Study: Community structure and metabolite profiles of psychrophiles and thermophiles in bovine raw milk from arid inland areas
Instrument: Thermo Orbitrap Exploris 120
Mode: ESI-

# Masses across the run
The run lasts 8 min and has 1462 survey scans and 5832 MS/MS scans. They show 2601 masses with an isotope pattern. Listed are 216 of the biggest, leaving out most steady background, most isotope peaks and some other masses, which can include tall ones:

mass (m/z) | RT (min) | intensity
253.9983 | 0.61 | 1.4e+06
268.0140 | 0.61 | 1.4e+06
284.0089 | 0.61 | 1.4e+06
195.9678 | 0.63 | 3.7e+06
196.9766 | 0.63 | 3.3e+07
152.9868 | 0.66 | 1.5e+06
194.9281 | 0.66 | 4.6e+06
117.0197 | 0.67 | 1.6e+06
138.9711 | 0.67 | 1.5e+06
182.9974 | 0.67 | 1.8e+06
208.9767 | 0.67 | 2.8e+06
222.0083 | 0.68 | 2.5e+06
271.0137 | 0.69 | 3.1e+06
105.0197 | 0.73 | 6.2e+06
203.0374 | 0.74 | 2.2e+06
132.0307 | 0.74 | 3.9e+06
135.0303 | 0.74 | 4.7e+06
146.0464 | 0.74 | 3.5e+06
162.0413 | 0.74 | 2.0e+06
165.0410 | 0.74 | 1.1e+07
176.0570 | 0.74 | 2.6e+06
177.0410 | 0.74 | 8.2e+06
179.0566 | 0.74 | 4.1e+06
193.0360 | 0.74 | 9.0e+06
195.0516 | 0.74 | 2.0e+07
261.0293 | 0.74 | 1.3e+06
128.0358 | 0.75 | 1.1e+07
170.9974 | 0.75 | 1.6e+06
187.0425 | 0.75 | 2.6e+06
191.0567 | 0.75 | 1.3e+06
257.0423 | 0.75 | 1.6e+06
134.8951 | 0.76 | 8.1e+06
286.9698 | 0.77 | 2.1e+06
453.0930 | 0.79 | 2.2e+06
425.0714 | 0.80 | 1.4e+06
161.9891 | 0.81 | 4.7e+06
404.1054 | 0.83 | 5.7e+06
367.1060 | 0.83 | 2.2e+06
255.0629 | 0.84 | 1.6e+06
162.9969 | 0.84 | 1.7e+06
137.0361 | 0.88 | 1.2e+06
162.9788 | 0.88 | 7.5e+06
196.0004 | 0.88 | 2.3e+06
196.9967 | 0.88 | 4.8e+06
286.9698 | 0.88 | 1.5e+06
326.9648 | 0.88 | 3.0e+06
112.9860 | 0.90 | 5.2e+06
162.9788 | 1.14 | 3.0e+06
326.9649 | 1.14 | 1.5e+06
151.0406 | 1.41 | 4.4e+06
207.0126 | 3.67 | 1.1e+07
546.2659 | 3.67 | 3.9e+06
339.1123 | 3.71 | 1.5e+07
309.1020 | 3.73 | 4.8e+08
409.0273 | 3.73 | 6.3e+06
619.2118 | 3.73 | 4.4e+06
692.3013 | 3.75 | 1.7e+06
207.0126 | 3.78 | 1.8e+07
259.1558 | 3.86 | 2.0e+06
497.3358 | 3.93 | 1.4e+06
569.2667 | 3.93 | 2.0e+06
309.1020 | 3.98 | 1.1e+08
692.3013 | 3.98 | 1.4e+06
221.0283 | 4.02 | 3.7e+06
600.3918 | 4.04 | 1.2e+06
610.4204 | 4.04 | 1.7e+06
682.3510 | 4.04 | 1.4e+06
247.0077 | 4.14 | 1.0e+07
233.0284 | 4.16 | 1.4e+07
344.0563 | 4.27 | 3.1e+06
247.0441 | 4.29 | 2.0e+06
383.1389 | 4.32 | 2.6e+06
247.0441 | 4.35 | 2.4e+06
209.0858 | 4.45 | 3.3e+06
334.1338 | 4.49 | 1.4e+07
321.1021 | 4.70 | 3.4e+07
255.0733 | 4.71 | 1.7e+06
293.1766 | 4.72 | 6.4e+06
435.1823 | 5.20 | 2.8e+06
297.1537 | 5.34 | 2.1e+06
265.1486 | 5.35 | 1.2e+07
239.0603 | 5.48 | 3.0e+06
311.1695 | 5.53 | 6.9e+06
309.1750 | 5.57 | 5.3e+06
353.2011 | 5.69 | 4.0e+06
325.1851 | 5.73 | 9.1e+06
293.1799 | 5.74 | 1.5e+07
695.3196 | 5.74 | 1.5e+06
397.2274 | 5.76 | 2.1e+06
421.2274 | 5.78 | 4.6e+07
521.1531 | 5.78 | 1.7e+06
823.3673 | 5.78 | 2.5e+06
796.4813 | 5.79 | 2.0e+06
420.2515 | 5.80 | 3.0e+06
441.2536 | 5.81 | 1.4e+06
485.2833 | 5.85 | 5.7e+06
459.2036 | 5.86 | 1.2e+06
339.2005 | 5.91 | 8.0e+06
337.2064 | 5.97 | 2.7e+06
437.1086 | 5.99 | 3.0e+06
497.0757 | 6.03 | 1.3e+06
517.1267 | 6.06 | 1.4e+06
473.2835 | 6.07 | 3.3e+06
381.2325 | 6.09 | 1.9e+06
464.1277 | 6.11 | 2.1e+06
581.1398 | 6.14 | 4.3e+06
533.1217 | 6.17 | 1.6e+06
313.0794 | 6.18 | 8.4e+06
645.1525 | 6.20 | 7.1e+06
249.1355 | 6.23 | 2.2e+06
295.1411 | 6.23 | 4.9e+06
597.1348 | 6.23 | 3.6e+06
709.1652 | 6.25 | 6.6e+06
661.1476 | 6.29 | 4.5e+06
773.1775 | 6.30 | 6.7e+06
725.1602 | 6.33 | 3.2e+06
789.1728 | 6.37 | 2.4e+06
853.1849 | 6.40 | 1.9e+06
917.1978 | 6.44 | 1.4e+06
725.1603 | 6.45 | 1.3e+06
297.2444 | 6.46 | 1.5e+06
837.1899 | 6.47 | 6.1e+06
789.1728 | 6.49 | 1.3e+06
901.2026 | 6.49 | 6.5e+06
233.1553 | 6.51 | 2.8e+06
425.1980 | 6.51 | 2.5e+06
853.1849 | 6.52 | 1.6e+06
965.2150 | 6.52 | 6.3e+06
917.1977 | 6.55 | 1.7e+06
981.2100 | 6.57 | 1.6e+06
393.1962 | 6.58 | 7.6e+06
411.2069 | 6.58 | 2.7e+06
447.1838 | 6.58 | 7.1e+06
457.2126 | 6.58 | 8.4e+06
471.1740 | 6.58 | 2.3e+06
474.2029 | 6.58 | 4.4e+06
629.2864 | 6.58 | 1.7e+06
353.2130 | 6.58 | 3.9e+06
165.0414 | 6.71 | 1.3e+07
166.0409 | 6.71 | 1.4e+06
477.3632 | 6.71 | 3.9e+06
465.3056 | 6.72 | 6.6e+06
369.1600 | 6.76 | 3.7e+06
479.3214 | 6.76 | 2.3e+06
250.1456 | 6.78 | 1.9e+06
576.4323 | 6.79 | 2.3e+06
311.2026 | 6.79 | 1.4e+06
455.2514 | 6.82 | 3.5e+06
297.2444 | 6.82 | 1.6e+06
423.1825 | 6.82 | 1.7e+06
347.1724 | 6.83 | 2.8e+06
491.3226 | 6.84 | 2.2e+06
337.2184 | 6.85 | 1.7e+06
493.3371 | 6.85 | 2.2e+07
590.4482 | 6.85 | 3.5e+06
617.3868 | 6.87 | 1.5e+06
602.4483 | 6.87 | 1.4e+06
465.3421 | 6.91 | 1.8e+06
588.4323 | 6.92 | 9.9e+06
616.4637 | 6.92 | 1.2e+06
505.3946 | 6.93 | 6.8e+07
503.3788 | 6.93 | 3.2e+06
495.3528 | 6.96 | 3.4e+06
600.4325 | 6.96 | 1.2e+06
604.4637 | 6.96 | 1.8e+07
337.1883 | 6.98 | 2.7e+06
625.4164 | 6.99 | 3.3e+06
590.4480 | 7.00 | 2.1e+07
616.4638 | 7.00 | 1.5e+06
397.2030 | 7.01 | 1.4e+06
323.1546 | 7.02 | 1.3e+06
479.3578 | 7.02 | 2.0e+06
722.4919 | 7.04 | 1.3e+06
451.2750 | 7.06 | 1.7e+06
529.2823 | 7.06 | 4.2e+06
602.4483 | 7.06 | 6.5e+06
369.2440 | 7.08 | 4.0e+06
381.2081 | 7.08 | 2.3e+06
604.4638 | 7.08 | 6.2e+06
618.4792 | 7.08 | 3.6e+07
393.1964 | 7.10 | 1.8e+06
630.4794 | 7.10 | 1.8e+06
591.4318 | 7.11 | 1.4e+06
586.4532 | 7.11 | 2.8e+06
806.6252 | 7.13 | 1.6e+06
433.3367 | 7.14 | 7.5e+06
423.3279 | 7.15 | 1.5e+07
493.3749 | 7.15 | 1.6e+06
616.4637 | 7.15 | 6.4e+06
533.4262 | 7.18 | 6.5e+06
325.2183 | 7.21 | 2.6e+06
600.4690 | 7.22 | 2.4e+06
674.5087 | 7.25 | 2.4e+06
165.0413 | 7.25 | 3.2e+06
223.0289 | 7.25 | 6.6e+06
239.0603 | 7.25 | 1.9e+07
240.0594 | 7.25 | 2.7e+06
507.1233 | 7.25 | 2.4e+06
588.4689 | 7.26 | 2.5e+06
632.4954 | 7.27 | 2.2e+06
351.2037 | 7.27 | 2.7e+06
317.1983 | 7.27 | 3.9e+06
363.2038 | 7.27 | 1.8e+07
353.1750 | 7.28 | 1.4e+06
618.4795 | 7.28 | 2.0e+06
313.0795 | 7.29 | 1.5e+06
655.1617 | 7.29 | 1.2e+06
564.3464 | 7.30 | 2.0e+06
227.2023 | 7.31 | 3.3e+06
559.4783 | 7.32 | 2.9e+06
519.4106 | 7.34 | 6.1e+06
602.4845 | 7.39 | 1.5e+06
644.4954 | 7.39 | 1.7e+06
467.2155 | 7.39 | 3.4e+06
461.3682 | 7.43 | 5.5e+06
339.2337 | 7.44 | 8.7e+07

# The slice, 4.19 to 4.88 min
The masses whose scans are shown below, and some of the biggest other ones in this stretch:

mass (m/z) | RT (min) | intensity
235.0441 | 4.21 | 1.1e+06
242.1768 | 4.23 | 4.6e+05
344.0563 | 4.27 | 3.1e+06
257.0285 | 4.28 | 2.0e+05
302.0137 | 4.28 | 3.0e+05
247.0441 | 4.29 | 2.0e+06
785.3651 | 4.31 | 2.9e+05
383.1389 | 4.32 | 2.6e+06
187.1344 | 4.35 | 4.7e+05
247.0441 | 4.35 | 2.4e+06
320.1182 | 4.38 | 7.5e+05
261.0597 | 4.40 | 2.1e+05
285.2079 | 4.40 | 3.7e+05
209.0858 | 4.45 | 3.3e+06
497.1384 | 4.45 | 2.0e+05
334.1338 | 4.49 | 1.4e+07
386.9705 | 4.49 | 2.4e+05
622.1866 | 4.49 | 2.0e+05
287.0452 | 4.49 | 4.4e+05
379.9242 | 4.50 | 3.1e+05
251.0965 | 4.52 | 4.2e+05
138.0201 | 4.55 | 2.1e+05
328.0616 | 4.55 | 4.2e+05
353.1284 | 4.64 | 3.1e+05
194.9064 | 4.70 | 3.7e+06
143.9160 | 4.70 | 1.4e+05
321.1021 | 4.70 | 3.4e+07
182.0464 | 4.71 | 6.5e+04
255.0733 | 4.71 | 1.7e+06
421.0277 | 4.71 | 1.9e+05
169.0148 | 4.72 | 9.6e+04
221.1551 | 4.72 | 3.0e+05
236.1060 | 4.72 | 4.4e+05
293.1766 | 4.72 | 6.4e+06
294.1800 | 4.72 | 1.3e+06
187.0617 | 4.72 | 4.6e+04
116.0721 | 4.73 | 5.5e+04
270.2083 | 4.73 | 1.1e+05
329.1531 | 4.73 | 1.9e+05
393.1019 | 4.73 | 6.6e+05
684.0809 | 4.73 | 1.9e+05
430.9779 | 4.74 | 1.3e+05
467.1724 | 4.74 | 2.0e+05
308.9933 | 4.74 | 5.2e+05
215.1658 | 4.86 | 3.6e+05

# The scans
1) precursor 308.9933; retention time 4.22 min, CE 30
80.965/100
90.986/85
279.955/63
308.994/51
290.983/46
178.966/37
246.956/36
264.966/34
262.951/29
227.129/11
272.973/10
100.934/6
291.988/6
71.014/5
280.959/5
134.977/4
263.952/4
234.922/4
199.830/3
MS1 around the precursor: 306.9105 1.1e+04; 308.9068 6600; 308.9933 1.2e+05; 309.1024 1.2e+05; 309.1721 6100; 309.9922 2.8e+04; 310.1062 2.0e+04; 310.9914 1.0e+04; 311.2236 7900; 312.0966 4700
Reads as inorganic or metal-containing ion. This scan alone may not settle the call. Estimated probability 0.78. The spectrum may be mixed.

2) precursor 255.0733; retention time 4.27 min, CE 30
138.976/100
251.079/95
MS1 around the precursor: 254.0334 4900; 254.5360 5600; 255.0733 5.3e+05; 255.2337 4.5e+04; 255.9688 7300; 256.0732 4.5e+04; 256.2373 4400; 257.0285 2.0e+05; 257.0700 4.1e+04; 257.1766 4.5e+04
Ion formula probably C8H15O9-. This ion alone may not settle the call.

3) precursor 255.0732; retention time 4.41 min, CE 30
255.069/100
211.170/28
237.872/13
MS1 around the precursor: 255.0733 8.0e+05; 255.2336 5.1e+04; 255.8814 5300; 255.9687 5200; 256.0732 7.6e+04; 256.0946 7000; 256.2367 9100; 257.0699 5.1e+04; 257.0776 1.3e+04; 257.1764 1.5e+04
Ion formula probably C8H15O9-. This ion alone may not settle the call.

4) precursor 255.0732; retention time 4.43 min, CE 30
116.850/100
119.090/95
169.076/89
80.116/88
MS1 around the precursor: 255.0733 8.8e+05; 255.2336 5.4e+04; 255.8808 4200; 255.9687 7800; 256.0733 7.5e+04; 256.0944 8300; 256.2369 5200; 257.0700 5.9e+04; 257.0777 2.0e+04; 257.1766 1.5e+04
Ion formula probably C8H15O9-. This ion alone may not settle the call.

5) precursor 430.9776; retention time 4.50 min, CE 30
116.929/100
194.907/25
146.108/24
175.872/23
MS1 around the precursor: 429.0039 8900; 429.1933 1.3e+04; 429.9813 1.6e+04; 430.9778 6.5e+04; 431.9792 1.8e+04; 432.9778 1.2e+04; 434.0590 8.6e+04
Reads as inorganic or metal-containing ion. Estimated probability 0.65.

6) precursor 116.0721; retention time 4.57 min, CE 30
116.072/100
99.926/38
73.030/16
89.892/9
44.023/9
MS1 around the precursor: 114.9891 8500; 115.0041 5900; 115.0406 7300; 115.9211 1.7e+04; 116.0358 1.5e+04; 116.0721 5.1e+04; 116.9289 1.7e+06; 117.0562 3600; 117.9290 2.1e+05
C5H10NO2-; most likely C5H11NO2 as [M-H]-. No structure assigned.

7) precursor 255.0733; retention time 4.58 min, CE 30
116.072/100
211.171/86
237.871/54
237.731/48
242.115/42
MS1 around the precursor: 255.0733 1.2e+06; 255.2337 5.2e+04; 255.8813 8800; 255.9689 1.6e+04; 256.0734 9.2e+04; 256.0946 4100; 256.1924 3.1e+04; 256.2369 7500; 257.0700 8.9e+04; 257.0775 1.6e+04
Ion formula probably C8H15O9-. This ion alone may not settle the call.

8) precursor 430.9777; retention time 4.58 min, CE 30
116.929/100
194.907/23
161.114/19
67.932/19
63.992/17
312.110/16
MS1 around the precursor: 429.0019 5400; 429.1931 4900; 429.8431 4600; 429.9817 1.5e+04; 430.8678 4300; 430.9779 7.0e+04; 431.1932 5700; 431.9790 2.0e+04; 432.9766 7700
Reads as inorganic or metal-containing ion. Estimated probability 0.65.

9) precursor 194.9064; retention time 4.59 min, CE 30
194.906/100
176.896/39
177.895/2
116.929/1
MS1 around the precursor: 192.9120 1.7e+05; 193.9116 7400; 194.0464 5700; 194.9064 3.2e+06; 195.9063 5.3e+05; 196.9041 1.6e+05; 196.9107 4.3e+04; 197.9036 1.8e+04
Reads as inorganic or metal-containing ion. Estimated probability 0.80.

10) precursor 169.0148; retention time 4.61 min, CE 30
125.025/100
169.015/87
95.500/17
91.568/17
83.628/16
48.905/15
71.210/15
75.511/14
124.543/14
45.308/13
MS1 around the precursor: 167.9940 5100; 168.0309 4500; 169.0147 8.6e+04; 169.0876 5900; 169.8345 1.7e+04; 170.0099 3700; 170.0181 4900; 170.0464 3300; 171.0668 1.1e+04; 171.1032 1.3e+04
Neutral losses: CO2 to 125.025. Ion formula C7H5O5-; adduct and structure open. This scan alone may not settle the call.

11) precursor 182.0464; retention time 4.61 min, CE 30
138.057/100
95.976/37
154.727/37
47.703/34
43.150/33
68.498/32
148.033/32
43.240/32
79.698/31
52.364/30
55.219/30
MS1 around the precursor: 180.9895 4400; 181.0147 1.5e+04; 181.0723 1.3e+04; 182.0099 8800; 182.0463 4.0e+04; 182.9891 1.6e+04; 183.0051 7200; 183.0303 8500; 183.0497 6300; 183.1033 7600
Neutral losses: CO2 to 138.057. C8H8NO4-; most likely C8H9NO4 as [M-H]-. No structure assigned. Much of the strong signal is not assigned to this ion.

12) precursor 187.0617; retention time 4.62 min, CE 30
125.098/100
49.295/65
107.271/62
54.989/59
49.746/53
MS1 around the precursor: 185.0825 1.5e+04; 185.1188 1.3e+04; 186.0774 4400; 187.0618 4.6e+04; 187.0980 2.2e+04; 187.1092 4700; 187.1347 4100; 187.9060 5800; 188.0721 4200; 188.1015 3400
Ion formula C8H11O5-; adduct and structure open. This scan alone may not settle the call. Much of the strong signal is not assigned to this ion.

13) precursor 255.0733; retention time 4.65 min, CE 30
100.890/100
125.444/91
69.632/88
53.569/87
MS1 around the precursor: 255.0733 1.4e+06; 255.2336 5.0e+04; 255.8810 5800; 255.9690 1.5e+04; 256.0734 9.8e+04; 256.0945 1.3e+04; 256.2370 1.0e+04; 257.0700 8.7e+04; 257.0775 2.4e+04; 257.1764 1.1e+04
Ion formula probably C8H15O9-. This ion alone may not settle the call.

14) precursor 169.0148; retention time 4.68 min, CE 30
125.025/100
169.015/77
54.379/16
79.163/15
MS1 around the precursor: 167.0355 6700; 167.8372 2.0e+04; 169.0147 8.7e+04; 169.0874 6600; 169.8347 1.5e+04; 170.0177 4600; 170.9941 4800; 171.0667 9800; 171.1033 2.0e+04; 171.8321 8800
Neutral losses: CO2 to 125.025. C7H5O5-; most likely C7H6O5 as [M-H]-. No structure assigned. This scan alone may not settle the call. Estimated probability 0.88.

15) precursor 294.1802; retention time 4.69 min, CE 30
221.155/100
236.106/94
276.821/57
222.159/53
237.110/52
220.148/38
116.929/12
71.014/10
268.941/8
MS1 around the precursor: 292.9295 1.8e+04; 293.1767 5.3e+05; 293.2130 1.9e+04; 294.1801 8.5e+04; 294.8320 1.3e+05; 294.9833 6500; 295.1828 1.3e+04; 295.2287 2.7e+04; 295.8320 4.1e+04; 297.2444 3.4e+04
C17H25O4-; most likely C17H26O4 as [M-H]-. No structure assigned. The selected precursor is its M+1 isotope peak. Estimated probability 0.92. The spectrum may be mixed.

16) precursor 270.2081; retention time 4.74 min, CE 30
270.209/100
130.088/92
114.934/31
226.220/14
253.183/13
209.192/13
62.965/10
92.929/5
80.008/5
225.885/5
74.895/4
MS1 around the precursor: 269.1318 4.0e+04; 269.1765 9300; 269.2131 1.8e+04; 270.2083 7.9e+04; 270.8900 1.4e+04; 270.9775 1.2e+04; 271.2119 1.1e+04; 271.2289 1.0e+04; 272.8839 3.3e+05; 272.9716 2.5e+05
Ion formula C15H28NO3-; adduct and structure open. Estimated probability 0.95.
Chance of each structure for C15H29NO3 [M-H]-: 4-methyl-2-(7-methyloctanoylamino)pentanoic acid, CC(C)CCCCCC(=O)NC(CC(C)C)C(=O)O (17%) | 6-(7-methyloctanoylamino)hexanoic acid, CC(C)CCCCCC(=O)NCCCCCC(=O)O (11%) | 6-(nonanoylamino)hexanoic acid, CCCCCCCCC(=O)NCCCCCC(=O)O (7%) | Leu-C9:0, CCCCCCCCC(=O)NC(CC(C)C)C(=O)O (in silico) (7%) | other (58%)

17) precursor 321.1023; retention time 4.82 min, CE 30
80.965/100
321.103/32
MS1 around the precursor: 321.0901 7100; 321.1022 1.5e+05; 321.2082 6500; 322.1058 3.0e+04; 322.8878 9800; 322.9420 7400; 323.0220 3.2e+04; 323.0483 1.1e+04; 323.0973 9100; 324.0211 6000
Candidate ion formulas, none certain: C13H21O7S- 0.08.

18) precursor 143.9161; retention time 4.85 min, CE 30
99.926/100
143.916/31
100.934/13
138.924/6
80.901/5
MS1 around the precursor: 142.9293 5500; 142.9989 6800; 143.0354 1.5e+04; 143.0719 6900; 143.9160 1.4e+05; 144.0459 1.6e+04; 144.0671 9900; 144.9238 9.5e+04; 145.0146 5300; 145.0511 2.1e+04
Reads as inorganic or metal-containing ion. Estimated probability 0.65.

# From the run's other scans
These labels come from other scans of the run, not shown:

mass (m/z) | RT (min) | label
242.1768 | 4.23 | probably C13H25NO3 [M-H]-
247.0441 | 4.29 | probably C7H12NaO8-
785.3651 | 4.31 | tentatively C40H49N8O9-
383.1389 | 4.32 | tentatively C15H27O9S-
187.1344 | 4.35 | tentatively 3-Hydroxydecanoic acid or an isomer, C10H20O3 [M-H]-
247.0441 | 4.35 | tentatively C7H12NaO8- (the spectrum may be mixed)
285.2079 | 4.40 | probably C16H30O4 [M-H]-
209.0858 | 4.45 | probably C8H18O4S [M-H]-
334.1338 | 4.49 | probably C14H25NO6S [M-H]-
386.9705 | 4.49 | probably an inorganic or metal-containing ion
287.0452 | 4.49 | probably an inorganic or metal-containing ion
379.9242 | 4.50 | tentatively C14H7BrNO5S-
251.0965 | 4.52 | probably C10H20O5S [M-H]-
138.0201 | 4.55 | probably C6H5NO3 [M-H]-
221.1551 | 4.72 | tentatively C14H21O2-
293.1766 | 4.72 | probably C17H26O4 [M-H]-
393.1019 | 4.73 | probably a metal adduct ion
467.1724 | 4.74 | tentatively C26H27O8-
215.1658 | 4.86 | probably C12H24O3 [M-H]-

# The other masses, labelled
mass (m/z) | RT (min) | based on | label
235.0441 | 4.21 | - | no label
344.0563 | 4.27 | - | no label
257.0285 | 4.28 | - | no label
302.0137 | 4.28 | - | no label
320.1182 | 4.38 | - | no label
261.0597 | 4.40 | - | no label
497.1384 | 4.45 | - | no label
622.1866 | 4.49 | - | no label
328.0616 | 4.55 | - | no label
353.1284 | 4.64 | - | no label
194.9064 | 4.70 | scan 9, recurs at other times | probably an inorganic or metal-containing ion (perhaps background, or a peak's tail)
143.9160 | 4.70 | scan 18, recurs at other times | probably an inorganic or metal-containing ion (perhaps background, or a peak's tail)
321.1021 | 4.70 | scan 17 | no label
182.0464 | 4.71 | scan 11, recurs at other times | probably C8H9NO4 [M-H]- (the spectrum may be mixed) (perhaps background, or a peak's tail)
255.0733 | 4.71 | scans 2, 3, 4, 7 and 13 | tentatively C8H15O9-
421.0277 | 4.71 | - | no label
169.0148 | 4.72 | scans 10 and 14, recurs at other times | probably C7H6O5 [M-H]- (perhaps background, or a peak's tail)
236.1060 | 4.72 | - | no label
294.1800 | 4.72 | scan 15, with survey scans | probably an isotope peak of 293.1766
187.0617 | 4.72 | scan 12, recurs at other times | probably C8H11O5- (the spectrum may be mixed) (perhaps background, or a peak's tail)
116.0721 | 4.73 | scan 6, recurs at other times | probably C5H11NO2 [M-H]- (perhaps background, or a peak's tail)
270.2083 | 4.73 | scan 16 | C15H28NO3-
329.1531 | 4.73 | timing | probably [M+Cl]- of the molecule that gives 293.1766 (C17H26O4)
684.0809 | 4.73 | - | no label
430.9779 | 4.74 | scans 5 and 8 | probably an inorganic or metal-containing ion
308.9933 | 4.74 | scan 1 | probably an inorganic or metal-containing ion

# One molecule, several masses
- At 4.72 min, 2 masses probably come from one molecule, C17H26O4: 293.1766 [M-H]- and 329.1531 [M+Cl]-.